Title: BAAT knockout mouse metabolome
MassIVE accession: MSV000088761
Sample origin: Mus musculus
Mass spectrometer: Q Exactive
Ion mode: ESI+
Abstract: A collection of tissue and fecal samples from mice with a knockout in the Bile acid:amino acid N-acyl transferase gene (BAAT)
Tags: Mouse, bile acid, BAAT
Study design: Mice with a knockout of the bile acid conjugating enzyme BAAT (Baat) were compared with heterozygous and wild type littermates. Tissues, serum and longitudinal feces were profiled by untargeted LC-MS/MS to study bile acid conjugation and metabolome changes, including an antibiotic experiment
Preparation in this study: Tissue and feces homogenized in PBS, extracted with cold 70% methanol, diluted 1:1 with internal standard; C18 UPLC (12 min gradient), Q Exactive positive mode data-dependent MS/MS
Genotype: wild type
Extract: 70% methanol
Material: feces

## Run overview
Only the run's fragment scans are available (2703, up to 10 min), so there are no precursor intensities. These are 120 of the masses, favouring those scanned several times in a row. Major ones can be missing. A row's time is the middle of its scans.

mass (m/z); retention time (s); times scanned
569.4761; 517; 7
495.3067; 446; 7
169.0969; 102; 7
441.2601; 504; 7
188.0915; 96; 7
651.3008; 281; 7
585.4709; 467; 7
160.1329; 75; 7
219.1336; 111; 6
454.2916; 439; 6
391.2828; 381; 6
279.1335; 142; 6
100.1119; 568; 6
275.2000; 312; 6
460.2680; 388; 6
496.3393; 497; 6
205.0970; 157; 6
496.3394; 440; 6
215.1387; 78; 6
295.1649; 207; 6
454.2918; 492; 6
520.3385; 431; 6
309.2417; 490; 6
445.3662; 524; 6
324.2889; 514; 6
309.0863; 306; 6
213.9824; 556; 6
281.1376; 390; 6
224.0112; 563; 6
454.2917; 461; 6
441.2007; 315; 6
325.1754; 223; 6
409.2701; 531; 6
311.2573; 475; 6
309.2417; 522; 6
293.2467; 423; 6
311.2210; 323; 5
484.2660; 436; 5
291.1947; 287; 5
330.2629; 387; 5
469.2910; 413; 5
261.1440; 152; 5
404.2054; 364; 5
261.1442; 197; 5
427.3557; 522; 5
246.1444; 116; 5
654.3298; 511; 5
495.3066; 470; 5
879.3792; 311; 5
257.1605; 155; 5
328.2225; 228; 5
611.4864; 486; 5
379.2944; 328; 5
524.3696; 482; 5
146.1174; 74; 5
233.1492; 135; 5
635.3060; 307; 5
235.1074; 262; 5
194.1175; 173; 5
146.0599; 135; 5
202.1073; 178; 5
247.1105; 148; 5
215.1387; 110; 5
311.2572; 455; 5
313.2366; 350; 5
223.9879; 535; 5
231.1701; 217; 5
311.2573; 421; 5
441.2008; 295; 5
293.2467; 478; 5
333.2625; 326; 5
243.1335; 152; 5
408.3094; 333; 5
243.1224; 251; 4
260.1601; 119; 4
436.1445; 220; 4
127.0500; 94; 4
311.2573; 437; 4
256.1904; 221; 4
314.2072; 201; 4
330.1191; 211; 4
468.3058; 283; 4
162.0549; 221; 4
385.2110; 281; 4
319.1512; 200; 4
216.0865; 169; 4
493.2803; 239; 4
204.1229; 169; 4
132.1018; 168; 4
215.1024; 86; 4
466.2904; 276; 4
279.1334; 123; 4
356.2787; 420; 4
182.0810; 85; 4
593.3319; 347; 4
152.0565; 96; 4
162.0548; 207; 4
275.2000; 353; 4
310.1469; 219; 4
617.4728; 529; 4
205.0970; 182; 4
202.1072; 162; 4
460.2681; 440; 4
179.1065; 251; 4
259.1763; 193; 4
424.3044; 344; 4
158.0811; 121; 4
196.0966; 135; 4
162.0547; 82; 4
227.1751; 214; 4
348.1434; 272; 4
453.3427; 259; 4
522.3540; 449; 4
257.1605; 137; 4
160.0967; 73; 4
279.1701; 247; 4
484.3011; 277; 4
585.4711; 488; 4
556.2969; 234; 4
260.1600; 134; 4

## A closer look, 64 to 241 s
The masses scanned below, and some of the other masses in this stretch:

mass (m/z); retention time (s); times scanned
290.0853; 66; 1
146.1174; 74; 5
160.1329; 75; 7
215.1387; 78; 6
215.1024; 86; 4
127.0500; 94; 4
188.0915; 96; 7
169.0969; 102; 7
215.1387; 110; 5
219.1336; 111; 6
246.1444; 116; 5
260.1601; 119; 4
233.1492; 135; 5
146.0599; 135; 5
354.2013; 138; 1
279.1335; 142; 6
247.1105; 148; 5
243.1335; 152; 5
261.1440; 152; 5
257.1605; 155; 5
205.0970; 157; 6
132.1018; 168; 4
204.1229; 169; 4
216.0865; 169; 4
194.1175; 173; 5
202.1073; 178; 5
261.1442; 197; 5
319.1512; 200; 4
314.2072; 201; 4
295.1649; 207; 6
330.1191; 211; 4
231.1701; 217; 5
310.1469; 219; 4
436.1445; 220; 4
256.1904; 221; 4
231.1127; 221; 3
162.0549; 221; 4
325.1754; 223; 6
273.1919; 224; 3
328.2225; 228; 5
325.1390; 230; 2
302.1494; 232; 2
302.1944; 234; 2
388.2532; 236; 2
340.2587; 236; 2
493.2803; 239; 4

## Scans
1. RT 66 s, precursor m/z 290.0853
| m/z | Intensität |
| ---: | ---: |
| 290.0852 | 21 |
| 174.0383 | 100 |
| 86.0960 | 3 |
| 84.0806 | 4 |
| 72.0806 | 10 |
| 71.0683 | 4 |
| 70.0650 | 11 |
[M+Na]+ of C10H13N5O4; a weak lead is 2'-Deoxyguanosine, N=c1nc(O)c2ncn(C3CC(O)C(CO)O3)c2[nH]1 or something close to it.
Ranked candidates for C10H13N5O4 [M+Na]+:
2'-Deoxyguanosine, N=c1nc(O)c2ncn(C3CC(O)C(CO)O3)c2[nH]1 38%
Nc1nc(=O)c2ncn(C3OC(CO)CC3O)c2[nH]1 4%
none of these 58%
Peaks:
70.0650: C4H8N+
72.0806: C4H10N+
84.0806: C5H10N+
174.0383: C5H5N5NaO+
290.0852: precursor

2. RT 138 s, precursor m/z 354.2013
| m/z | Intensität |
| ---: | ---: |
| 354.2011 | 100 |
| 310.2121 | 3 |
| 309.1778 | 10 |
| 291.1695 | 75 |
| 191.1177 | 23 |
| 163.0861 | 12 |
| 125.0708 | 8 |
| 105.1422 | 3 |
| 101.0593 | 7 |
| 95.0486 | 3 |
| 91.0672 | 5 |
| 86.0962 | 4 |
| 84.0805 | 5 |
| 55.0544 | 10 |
Tentative composition C17H28N3O5+.
Peaks:
55.0544: C4H7+
84.0805: C5H10N+
86.0962: C5H12N+
95.0486: C6H7O+
101.0593: C5H9O2+
125.0708: C6H9N2O+
163.0861: C9H11N2O+
191.1177: C11H15N2O+
291.1695: C16H23N2O3+ loss of CH5NO2
310.2121: C16H28N3O3+ loss of CO2
354.2011: precursor

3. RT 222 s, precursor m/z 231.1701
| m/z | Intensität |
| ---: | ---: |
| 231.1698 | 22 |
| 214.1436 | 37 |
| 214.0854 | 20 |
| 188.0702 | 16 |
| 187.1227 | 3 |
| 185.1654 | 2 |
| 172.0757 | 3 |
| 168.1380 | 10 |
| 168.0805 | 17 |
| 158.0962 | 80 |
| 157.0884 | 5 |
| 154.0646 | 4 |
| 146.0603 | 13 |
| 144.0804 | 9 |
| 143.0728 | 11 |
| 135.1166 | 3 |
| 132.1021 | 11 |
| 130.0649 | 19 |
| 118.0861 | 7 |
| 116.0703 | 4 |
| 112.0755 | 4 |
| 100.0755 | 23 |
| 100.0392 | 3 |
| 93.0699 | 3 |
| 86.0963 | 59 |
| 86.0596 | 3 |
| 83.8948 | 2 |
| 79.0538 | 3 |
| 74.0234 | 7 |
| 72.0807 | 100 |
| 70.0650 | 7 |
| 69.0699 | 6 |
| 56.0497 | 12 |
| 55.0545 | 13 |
Likely formula C11H22N2O3 ([M+H]+, ion C11H23N2O3+). Likely class: Carboxylic acids and derivatives.
Ranked candidates for C11H22N2O3 [M+H]+:
Valylleucine, CC(C)CC(NC(=O)C(N)C(C)C)C(=O)O 20%
ValylIsoleucine, CCC(C)C(NC(=O)C(N)C(C)C)C(=O)O 8%
2-(5-aminopentanoylamino)-4-methylpentanoic acid, CC(C)CC(NC(=O)CCCCN)C(=O)O 5%
none of these 67%
Peaks:
55.0545: C4H7+
56.0497: C3H6N+
69.0699: C5H9+
70.0650: C4H8N+
72.0807: C4H10N+
74.0234: C2H4NO2+
86.0963: C5H12N+
100.0755: C5H10NO+
112.0755: C6H10NO+
118.0861: C5H12NO2+
132.1021: C6H14NO2+ loss of C5H9NO
168.1380: C10H18NO+ loss of CH5NO2
214.1436: C11H20NO3+ loss of NH3
231.1698: precursor

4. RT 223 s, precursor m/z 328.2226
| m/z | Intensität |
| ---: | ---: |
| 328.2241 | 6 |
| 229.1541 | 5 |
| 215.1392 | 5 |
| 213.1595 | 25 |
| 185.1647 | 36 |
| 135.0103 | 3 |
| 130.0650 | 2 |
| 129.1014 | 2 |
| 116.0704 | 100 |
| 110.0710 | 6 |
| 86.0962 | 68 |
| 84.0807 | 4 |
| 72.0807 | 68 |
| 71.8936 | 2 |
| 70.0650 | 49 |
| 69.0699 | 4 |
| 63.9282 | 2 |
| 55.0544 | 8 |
Likely formula C16H29N3O4 ([M+H]+, ion C16H30N3O4+). Likely class: Carboxylic acids and derivatives.
Ranked candidates for C16H29N3O4 [M+H]+:
Ile-Val-Pro, CCC(C)C(N)C(=O)NC(C(=O)N1CCCC1C(=O)O)C(C)C 10%
Val-Ile-Pro, CCC(C)C(NC(=O)C(N)C(C)C)C(=O)N1CCCC1C(=O)O 8%
Leu-Val-Pro, CC(C)CC(N)C(=O)NC(C(=O)N1CCCC1C(=O)O)C(C)C 6%
Val-Leu-Pro, CC(C)CC(NC(=O)C(N)C(C)C)C(=O)N1CCCC1C(=O)O 4%
none of these 72%
Peaks:
55.0544: C4H7+
70.0650: C4H8N+
72.0807: C4H10N+
84.0807: C5H10N+
86.0962: C5H12N+
110.0710: C5H8N3+
116.0704: C5H10NO2+
185.1647: C10H21N2O+
213.1595: C11H21N2O2+
215.1392: C10H19N2O3+
229.1541: C11H21N2O3+ loss of C5H9NO
328.2241: precursor

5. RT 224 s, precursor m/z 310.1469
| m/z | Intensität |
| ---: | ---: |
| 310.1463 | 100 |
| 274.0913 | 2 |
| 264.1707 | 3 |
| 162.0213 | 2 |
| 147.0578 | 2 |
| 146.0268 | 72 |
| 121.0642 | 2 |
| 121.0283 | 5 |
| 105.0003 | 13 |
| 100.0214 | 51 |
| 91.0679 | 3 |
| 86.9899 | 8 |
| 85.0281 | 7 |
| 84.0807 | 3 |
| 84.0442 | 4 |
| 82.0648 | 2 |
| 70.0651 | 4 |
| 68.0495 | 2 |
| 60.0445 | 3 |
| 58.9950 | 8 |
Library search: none. Candidate ion formulas, none certain: C16H24NO3S+, score 0.81. The first would be C16H23NO3S as [M+H]+. Assuming C16H24NO3S+: fragment formulas: 146.0268 C5H8NO2S+, 121.0283 C7H5O2+, 105.0003 C3H5O2S+, 100.0214 C4H6NS+, 86.9899 C3H3OS+, 85.0281 C4H5O2+, 84.0807 C5H10N+, 84.0442 C4H6NO+, 70.0651 C4H8N+, 60.0445 C2H6NO+, 58.9950 C2H3S+.

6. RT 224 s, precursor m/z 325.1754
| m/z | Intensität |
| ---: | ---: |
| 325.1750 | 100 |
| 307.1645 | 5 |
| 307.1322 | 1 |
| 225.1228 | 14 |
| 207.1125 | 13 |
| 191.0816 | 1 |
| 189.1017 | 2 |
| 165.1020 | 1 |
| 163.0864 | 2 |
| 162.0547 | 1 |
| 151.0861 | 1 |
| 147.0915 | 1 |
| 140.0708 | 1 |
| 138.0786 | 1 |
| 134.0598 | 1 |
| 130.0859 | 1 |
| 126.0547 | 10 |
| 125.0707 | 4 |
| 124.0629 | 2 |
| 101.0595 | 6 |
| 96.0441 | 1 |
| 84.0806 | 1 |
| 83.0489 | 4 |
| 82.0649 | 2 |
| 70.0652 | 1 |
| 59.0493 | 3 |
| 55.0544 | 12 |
Tentative composition C16H25N2O5+. Another ion of the same compound would help confirm this.
Peaks:
55.0544: C4H7+
59.0493: C3H7O+
70.0652: C4H8N+
82.0649: C5H8N+
83.0489: C5H7O+
84.0806: C5H10N+
96.0441: C5H6NO+
101.0595: C5H9O2+
124.0629: C6H8N2O+•
125.0707: C6H9N2O+
126.0547: C6H8NO2+
130.0859: C6H12NO2+
134.0598: C8H8NO+
151.0861: C8H11N2O+
162.0547: C9H8NO2+
163.0864: C9H11N2O+
189.1017: C11H13N2O+
207.1125: C11H15N2O2+
225.1228: C11H17N2O3+
307.1645: C16H23N2O4+ loss of H2O
325.1750: precursor

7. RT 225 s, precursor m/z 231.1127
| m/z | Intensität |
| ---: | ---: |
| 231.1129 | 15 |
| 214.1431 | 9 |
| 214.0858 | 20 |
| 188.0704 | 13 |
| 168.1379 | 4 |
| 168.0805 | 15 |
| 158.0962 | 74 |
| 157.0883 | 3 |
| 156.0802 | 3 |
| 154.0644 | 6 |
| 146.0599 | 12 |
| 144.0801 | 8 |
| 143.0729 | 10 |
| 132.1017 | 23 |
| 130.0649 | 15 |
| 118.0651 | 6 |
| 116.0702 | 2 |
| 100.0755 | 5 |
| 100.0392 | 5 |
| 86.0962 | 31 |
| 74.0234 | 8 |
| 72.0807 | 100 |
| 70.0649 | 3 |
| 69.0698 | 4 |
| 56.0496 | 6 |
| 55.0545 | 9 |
Likely Tetrahydroharman-3-carboxylic acid, CC1NC(C(=O)O)Cc2c1[nH]c1ccccc21 (C13H14N2O2, [M+H]+).
Ranked candidates for C13H14N2O2 [M+H]+:
Tetrahydroharman-3-carboxylic acid, CC1NC(C(=O)O)Cc2c1[nH]c1ccccc21 78%
CC1c2c([nH]c3ccccc23)CNC1C(=O)O 4%
none of these 18%
Peaks:
55.0545: C4H7+
56.0496: C3H6N+
72.0807: C4H10N+
74.0234: C2H4NO2+
100.0392: C4H6NO2+
100.0755: C5H10NO+
118.0651: C8H8N+
130.0649: C9H8N+ indolylmethyl (quinolinium)
143.0729: C10H9N+•
144.0801: C10H10N+ loss of C3H5NO2
146.0599: C9H8NO+ loss of C4H7NO
154.0644: C11H8N+ loss of C2H7NO2
158.0962: C11H12N+ loss of C2H3NO2
168.0805: C12H10N+ loss of CH5NO2
188.0704: C11H10NO2+ loss of C2H5N
214.0858: C13H12NO2+ loss of NH3
231.1129: precursor

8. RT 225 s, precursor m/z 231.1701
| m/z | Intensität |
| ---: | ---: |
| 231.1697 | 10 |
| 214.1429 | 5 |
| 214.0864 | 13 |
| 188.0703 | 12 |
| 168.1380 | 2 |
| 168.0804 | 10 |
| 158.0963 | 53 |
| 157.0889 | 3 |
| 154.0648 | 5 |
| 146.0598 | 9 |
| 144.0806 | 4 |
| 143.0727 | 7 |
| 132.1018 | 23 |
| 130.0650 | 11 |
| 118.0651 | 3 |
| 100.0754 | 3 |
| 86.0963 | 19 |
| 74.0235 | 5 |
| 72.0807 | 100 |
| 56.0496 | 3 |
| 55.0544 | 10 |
Likely formula C11H22N2O3 ([M+H]+, ion C11H23N2O3+). Likely class: Carboxylic acids and derivatives.
Ranked candidates for C11H22N2O3 [M+H]+:
Valylleucine, CC(C)CC(NC(=O)C(N)C(C)C)C(=O)O 20%
ValylIsoleucine, CCC(C)C(NC(=O)C(N)C(C)C)C(=O)O 8%
2-(5-aminopentanoylamino)-4-methylpentanoic acid, CC(C)CC(NC(=O)CCCCN)C(=O)O 5%
none of these 67%
Peaks:
55.0544: C4H7+
72.0807: C4H10N+
74.0235: C2H4NO2+
86.0963: C5H12N+
132.1018: C6H14NO2+ loss of C5H9NO
214.1429: C11H20NO3+ loss of NH3
231.1697: precursor

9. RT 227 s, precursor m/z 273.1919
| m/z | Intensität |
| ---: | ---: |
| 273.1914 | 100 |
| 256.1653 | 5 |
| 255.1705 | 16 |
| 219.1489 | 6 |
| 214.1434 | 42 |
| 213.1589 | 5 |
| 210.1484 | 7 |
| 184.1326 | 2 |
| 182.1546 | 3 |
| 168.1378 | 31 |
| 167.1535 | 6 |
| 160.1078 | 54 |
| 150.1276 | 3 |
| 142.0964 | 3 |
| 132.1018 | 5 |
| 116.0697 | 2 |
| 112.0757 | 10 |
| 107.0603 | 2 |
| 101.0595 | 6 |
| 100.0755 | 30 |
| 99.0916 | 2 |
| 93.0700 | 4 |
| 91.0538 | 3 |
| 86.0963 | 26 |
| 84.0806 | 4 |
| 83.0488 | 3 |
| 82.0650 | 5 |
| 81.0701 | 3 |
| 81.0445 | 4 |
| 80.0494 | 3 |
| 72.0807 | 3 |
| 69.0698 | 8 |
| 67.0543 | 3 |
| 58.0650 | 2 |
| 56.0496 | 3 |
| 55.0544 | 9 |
Likely formula C12H24N4O3 ([M+H]+, ion C12H25N4O3+).
Ranked candidates for C12H24N4O3 [M+H]+:
CCC(C)C(NC(=O)CCCCNC(=N)N)C(=O)O (in silico) 14%
CC(C)CC(NC(=O)CCCCNC(=N)N)C(=O)O (in silico) 5%
none of these 81%
Peaks:
55.0544: C4H7+
56.0496: C3H6N+
58.0650: C3H8N+
67.0543: C5H7+
69.0698: C5H9+
72.0807: C4H10N+
80.0494: C5H6N+
81.0445: C4H5N2+
81.0701: C6H9+
82.0650: C5H8N+
83.0488: C5H7O+
84.0806: C5H10N+
86.0963: C5H12N+
91.0538: C7H7+
93.0700: C7H9+
99.0916: C5H11N2+
100.0755: C5H10NO+
101.0595: C5H9O2+
107.0603: C6H7N2+
112.0757: C6H10NO+
116.0697: C5H10NO2+
132.1018: C6H14NO2+
142.0964: C6H12N3O+
150.1276: C10H16N+
160.1078: C6H14N3O2+
167.1535: C10H19N2+
168.1378: C10H18NO+
182.1546: C11H20NO+ loss of CH5N3O2
184.1326: C10H18NO2+ loss of C2H7N3O
213.1589: C11H21N2O2+ loss of CH4N2O
214.1434: C11H20NO3+ loss of CH5N3
256.1653: C12H22N3O3+ loss of NH3
273.1914: precursor

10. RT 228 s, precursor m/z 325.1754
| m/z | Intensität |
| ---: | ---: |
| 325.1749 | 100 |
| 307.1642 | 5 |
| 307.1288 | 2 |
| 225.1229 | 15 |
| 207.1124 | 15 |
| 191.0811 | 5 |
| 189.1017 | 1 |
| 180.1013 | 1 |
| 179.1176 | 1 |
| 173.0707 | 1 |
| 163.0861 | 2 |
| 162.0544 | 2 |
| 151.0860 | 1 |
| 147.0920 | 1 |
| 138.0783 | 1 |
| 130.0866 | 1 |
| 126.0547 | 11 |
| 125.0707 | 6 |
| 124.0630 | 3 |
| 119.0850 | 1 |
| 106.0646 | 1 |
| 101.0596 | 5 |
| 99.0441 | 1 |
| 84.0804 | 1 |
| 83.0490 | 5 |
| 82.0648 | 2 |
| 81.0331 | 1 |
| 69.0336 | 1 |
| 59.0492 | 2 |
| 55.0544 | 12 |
Tentative composition C16H25N2O5+. Another ion of the same compound would help confirm this.
Peaks:
55.0544: C4H7+
59.0492: C3H7O+
69.0336: C4H5O+
81.0331: C5H5O+
82.0648: C5H8N+
83.0490: C5H7O+
84.0804: C5H10N+
99.0441: C5H7O2+
101.0596: C5H9O2+
106.0646: C7H8N+
124.0630: C6H8N2O+•
125.0707: C6H9N2O+
126.0547: C6H8NO2+
162.0544: C9H8NO2+
163.0861: C9H11N2O+
173.0707: C10H9N2O+
189.1017: C11H13N2O+
191.0811: C10H11N2O2+
207.1124: C11H15N2O2+
225.1229: C11H17N2O3+
307.1642: C16H23N2O4+ loss of H2O
325.1749: precursor

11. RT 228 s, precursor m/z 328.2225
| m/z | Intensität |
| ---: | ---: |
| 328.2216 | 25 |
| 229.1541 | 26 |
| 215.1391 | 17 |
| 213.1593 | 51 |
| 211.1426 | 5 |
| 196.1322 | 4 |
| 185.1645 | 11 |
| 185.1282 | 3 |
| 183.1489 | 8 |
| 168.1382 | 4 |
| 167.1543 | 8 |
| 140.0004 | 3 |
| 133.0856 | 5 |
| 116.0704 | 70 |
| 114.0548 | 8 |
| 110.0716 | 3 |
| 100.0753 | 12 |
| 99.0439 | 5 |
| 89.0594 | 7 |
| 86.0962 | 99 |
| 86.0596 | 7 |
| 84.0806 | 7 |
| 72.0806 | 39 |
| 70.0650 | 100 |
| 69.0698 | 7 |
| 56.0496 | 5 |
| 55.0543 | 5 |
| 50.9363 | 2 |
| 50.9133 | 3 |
Likely formula C16H29N3O4 ([M+H]+, ion C16H30N3O4+). Likely class: Carboxylic acids and derivatives.
Ranked candidates for C16H29N3O4 [M+H]+:
Ile-Val-Pro, CCC(C)C(N)C(=O)NC(C(=O)N1CCCC1C(=O)O)C(C)C 14%
Leu-Val-Pro, CC(C)CC(N)C(=O)NC(C(=O)N1CCCC1C(=O)O)C(C)C 6%
Val-Ile-Pro, CCC(C)C(NC(=O)C(N)C(C)C)C(=O)N1CCCC1C(=O)O 6%
none of these 74%
Peaks:
55.0543: C4H7+
56.0496: C3H6N+
69.0698: C5H9+
70.0650: C4H8N+
72.0806: C4H10N+
84.0806: C5H10N+
86.0596: C4H8NO+
86.0962: C5H12N+
99.0439: C5H7O2+
100.0753: C5H10NO+
114.0548: C5H8NO2+
116.0704: C5H10NO2+
167.1543: C10H19N2+
183.1489: C10H19N2O+
185.1645: C10H21N2O+
196.1322: C11H18NO2+
213.1593: C11H21N2O2+
215.1391: C10H19N2O3+
229.1541: C11H21N2O3+ loss of C5H9NO
328.2216: precursor

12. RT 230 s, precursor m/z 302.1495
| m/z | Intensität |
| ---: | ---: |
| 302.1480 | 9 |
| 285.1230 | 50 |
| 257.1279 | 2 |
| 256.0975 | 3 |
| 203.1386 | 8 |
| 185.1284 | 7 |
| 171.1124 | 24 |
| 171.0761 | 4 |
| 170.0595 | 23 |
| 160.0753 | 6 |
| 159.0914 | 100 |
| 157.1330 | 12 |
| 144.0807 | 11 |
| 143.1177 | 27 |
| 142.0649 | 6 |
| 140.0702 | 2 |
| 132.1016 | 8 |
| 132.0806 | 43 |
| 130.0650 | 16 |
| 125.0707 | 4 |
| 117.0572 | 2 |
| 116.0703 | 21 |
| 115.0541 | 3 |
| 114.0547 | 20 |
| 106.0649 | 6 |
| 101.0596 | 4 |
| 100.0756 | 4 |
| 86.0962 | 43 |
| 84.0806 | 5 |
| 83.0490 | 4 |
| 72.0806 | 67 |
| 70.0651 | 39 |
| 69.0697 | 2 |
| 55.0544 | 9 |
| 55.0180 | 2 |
Likely trp-pro, NC(Cc1c[nH]c2ccccc12)C(=O)N1CCCC1C(=O)O or a close isomer (C16H19N3O3, [M+H]+). Likely class: Carboxylic acids and derivatives.
Peaks:
55.0544: C4H7+
70.0651: C4H8N+
72.0806: C4H10N+
84.0806: C5H10N+
86.0962: C5H12N+
100.0756: C5H10NO+
106.0649: C7H8N+
114.0547: C5H8NO2+
116.0703: C5H10NO2+
125.0707: C6H9N2O+
130.0650: C9H8N+
132.0806: C9H10N+
132.1016: C6H14NO2+
142.0649: C10H8N+
143.1177: C7H15N2O+
144.0807: C10H10N+
159.0914: C10H11N2+
160.0753: C10H10NO+
170.0595: C11H8NO+
171.0761: C7H11N2O3+
171.1124: C8H15N2O2+
285.1230: C16H17N2O3+ loss of NH3
302.1480: precursor

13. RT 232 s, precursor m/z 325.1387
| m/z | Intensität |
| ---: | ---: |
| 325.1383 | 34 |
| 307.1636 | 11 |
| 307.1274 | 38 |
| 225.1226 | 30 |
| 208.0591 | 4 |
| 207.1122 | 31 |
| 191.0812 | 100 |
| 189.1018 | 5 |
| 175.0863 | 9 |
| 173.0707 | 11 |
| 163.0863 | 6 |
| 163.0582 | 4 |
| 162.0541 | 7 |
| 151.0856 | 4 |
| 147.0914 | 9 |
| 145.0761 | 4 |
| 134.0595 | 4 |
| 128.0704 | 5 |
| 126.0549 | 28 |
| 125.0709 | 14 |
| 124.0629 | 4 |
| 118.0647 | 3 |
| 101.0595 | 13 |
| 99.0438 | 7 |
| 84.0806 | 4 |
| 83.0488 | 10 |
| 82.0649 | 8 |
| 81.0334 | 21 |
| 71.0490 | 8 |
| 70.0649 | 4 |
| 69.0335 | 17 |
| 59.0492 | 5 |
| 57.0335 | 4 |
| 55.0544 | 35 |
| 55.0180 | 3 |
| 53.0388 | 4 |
[M+H]+ of C15H20N2O6; best candidate, uncertain: Quinoxalinedione + 2Methyl +, Cc1cc2[nH]c(=O)c(=O)n(CC(O)C(O)C(O)CO)c2cc1C.
Ranked candidates for C15H20N2O6 [M+H]+:
Quinoxalinedione + 2Methyl +, Cc1cc2[nH]c(=O)c(=O)n(CC(O)C(O)C(O)CO)c2cc1C 63%
Cc1cc2[nH]c(=O)c(=O)n(C(O)C(O)C(O)CCO)c2cc1C (in silico) 3%
none of these 34%
Peaks:
55.0544: C4H7+
57.0335: C3H5O+
59.0492: C3H7O+
69.0335: C4H5O+
70.0649: C4H8N+
71.0490: C4H7O+
81.0334: C5H5O+
82.0649: C5H8N+
83.0488: C5H7O+
84.0806: C5H10N+
99.0438: C5H7O2+
101.0595: C5H9O2+
125.0709: C6H9N2O+
126.0549: C6H8NO2+
128.0704: C6H10NO2+
134.0595: C8H8NO+
145.0761: C9H9N2+
147.0914: C9H11N2+
151.0856: C8H11N2O+
162.0541: C9H8NO2+
163.0863: C9H11N2O+
173.0707: C10H9N2O+
175.0863: C10H11N2O+
189.1018: C11H13N2O+
191.0812: C10H11N2O2+
207.1122: C11H15N2O2+
225.1226: C11H17N2O3+
307.1274: C15H19N2O5+ loss of H2O
325.1383: precursor

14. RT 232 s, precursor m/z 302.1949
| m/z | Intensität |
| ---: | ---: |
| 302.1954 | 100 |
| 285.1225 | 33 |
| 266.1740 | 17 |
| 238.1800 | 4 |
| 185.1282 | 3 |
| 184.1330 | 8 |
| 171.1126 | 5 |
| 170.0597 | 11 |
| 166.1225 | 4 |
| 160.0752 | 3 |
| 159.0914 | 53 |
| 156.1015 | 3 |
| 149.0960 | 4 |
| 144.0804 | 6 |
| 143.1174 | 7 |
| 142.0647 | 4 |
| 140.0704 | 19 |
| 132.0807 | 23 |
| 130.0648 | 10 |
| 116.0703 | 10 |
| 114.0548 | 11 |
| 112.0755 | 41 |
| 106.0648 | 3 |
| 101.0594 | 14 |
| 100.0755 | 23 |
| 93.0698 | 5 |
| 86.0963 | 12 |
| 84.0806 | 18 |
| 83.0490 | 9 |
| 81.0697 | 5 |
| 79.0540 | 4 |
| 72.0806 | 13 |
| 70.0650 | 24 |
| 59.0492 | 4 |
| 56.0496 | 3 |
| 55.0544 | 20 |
Tentative composition C15H28NO5+.
Peaks:
55.0544: C4H7+
56.0496: C3H6N+
59.0492: C3H7O+
70.0650: C4H8N+
72.0806: C4H10N+
79.0540: C6H7+
81.0697: C6H9+
83.0490: C5H7O+
84.0806: C5H10N+
86.0963: C5H12N+
93.0698: C7H9+
100.0755: C5H10NO+
101.0594: C5H9O2+
106.0648: C7H8N+
112.0755: C6H10NO+
114.0548: C5H8NO2+
116.0703: C5H10NO2+
130.0648: C9H8N+
132.0807: C9H10N+
140.0704: C7H10NO2+
142.0647: C10H8N+
144.0804: C10H10N+
149.0960: C10H13O+
156.1015: C8H14NO2+
160.0752: C10H10NO+
166.1225: C10H16NO+
184.1330: C10H18NO2+
238.1800: C14H24NO2+ loss of CH2O2 + H2O
266.1740: C15H24NO3+ loss of 2 H2O
302.1954: precursor

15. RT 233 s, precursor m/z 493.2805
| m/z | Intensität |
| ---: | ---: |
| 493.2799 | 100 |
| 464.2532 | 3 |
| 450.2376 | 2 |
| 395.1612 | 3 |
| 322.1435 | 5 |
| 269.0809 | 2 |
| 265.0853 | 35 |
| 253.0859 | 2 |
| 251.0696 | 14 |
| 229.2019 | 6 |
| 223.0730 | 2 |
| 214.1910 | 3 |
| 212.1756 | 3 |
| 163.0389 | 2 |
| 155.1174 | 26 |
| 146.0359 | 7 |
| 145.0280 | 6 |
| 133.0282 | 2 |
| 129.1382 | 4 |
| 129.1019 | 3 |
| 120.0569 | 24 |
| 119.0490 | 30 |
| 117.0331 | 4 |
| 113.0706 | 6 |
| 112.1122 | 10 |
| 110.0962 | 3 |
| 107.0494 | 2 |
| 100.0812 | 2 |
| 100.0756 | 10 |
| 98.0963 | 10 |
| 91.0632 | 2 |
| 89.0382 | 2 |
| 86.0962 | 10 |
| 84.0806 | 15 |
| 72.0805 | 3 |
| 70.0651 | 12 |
Likely formula C28H36N4O4 ([M+H]+, ion C28H37N4O4+).
Ranked candidates for C28H36N4O4 [M+H]+:
O=C1C2c3cc(ccc3OC2c2ccc(O)cc2)C2CC(O)=NCCCN1CCCCNCCCN2 24%
O=C1CC2NCCCNCCCCN(CCCN1)C(=O)C=Cc1ccc(O)c(c1)Oc1ccc2cc1 20%
O=C1CC2NCCCNCCCCN(CCCN1)C(=O)C1c3c(cccc32)OC1c1ccc(O)cc1 6%
O=C1CC2NCCCCNCCCN(CCCN1)C(=O)C1c3cc2ccc3OC1c1ccc(O)cc1 3%
none of these 47%
Peaks:
70.0651: C4H8N+
72.0805: C4H10N+
84.0806: C5H10N+
86.0962: C5H12N+
89.0382: C7H5+
98.0963: C6H12N+
100.0756: C5H10NO+
107.0494: C7H7O+
110.0962: C7H12N+
112.1122: C7H14N+
113.0706: C5H9N2O+
117.0331: C8H5O+
119.0490: C8H7O+
120.0569: C8H8O+•
129.1019: C6H13N2O+
129.1382: C7H17N2+
133.0282: C8H5O2+
145.0280: C9H5O2+
146.0359: C9H6O2+•
155.1174: C8H15N2O+
163.0389: C9H7O3+
212.1756: C11H22N3O+
214.1910: C11H24N3O+
229.2019: C11H25N4O+
251.0696: C16H11O3+
253.0859: C16H13O3+
265.0853: C17H13O3+
322.1435: C20H20NO3+
450.2376: C26H32N3O4+ loss of C2H5N
464.2532: C27H34N3O4+ loss of CH3N
493.2799: precursor

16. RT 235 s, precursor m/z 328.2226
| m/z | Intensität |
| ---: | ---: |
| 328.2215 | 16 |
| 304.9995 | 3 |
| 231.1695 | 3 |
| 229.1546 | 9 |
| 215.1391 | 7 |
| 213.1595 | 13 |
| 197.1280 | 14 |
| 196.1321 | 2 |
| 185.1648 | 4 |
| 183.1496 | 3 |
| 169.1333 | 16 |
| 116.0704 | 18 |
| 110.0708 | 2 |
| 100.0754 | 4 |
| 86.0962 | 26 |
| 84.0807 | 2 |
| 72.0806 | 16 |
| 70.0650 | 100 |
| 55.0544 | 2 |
Likely formula C16H29N3O4 ([M+H]+, ion C16H30N3O4+). Likely class: Carboxylic acids and derivatives.
Ranked candidates for C16H29N3O4 [M+H]+:
Ile-Val-Pro, CCC(C)C(N)C(=O)NC(C(=O)N1CCCC1C(=O)O)C(C)C 14%
Leu-Val-Pro, CC(C)CC(N)C(=O)NC(C(=O)N1CCCC1C(=O)O)C(C)C 6%
Val-Ile-Pro, CCC(C)C(NC(=O)C(N)C(C)C)C(=O)N1CCCC1C(=O)O 6%
none of these 74%
Peaks:
70.0650: C4H8N+
72.0806: C4H10N+
86.0962: C5H12N+
100.0754: C5H10NO+
116.0704: C5H10NO2+
169.1333: C9H17N2O+
197.1280: C10H17N2O2+
213.1595: C11H21N2O2+
215.1391: C10H19N2O3+
229.1546: C11H21N2O3+ loss of C5H9NO
328.2215: precursor

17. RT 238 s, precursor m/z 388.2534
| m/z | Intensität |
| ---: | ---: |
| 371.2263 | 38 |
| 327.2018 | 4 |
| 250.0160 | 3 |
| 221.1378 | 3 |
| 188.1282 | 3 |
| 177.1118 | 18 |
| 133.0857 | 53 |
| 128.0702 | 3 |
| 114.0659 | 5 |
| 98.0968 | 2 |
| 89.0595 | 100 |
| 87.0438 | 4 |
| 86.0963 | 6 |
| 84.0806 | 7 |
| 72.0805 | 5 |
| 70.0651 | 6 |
Likely Octaethylene glycol, OCCOCCOCCOCCOCCOCCOCCOCCO (C16H34O9, [M+NH4]+). Likely class: Organooxygen compounds.
Ranked candidates for C16H34O9 [M+NH4]+:
Octaethylene glycol, OCCOCCOCCOCCOCCOCCOCCOCCO 90%
none of these 10%
Peaks:
89.0595: C4H9O2+ (*CCOCCO)
133.0857: C6H13O3+ (*CCOCCOCCO)
177.1118: C8H17O4+ (*CCOCCOCCOCCO)
327.2018: C14H31O8+ (*OCCOCCOCCOCCOCCOCCOCCO)
371.2263: C16H35O9+ loss of NH3

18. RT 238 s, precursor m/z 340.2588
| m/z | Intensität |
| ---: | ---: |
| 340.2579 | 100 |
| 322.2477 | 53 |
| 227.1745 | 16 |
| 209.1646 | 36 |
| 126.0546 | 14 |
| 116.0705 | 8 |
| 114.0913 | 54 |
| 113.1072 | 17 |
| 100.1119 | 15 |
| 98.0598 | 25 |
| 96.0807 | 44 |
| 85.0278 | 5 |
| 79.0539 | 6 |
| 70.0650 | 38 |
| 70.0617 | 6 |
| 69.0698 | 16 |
Likely O=C1CCCCCNC(=O)CCCCCNC(=O)CCCCCN1 (C18H33N3O3, [M+H]+). Likely class: Lactams.
Ranked candidates for C18H33N3O3 [M+H]+:
O=C1CCCCCNC(=O)CCCCCNC(=O)CCCCCN1 72%
none of these 28%
Peaks:
69.0698: C5H9+
70.0650: C4H8N+
79.0539: C6H7+
85.0278: C4H5O2+
96.0807: C6H10N+
98.0598: C5H8NO+
100.1119: C6H14N+
113.1072: C6H13N2+
114.0913: C6H12NO+
116.0705: C5H10NO2+
126.0546: C6H8NO2+
209.1646: C12H21N2O+
227.1745: C12H23N2O2+
322.2477: C18H32N3O2+ loss of H2O
340.2579: precursor

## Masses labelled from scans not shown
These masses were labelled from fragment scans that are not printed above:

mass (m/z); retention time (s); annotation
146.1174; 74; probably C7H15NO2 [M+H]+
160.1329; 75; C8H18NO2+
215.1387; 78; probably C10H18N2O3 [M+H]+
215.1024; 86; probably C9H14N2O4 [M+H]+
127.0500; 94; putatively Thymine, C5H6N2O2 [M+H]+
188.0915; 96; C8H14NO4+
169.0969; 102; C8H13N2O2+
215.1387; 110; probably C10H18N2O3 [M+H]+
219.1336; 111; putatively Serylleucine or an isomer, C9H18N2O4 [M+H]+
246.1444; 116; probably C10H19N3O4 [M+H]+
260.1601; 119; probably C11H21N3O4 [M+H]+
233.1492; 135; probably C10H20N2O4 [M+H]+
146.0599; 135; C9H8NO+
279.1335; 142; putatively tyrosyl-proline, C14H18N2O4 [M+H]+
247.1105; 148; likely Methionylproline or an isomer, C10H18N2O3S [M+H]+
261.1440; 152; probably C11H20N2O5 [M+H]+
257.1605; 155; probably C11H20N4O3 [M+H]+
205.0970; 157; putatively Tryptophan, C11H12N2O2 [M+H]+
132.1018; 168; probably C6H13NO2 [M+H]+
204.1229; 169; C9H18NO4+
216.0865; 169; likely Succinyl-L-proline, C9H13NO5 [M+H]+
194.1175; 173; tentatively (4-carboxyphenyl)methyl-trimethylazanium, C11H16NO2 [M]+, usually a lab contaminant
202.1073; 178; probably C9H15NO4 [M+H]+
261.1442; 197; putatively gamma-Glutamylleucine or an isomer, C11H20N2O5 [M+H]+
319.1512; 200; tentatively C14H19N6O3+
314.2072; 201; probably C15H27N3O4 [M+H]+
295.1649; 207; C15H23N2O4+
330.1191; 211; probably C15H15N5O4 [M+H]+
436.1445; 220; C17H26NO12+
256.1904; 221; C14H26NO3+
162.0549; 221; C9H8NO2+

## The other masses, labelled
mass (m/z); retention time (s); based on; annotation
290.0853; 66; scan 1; tentatively 2'-Deoxyguanosine or an isomer, C10H13N5O4 [M+Na]+
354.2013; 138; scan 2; tentatively C17H28N3O5+
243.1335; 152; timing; probably [M+H-H2O]+ of the molecule that gives 261.1440 (C11H20N2O5)
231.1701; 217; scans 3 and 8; probably C11H22N2O3 [M+H]+
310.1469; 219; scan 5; unknown
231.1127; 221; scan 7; likely Tetrahydroharman-3-carboxylic acid, C13H14N2O2 [M+H]+
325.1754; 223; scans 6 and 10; tentatively C16H25N2O5+
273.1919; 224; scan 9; probably C12H24N4O3 [M+H]+
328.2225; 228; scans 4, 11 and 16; probably C16H29N3O4 [M+H]+
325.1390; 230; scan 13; tentatively Quinoxalinedione + 2Methyl +, C15H20N2O6 [M+H]+
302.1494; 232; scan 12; likely trp-pro or an isomer, C16H19N3O3 [M+H]+
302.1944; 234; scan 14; tentatively C15H28NO5+
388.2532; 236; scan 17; likely Octaethylene glycol, C16H34O9 [M+NH4]+, usually a lab contaminant
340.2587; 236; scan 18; likely O=C1CCCCCNC(=O)CCCCCNC(=O)CCCCCN1, C18H33N3O3 [M+H]+, usually a lab contaminant
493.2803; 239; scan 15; probably C28H36N4O4 [M+H]+

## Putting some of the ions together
- At 152 s, 2 masses probably come from one molecule, C11H20N2O5: 261.1440 [M+H]+ and 243.1335 [M+H-H2O]+.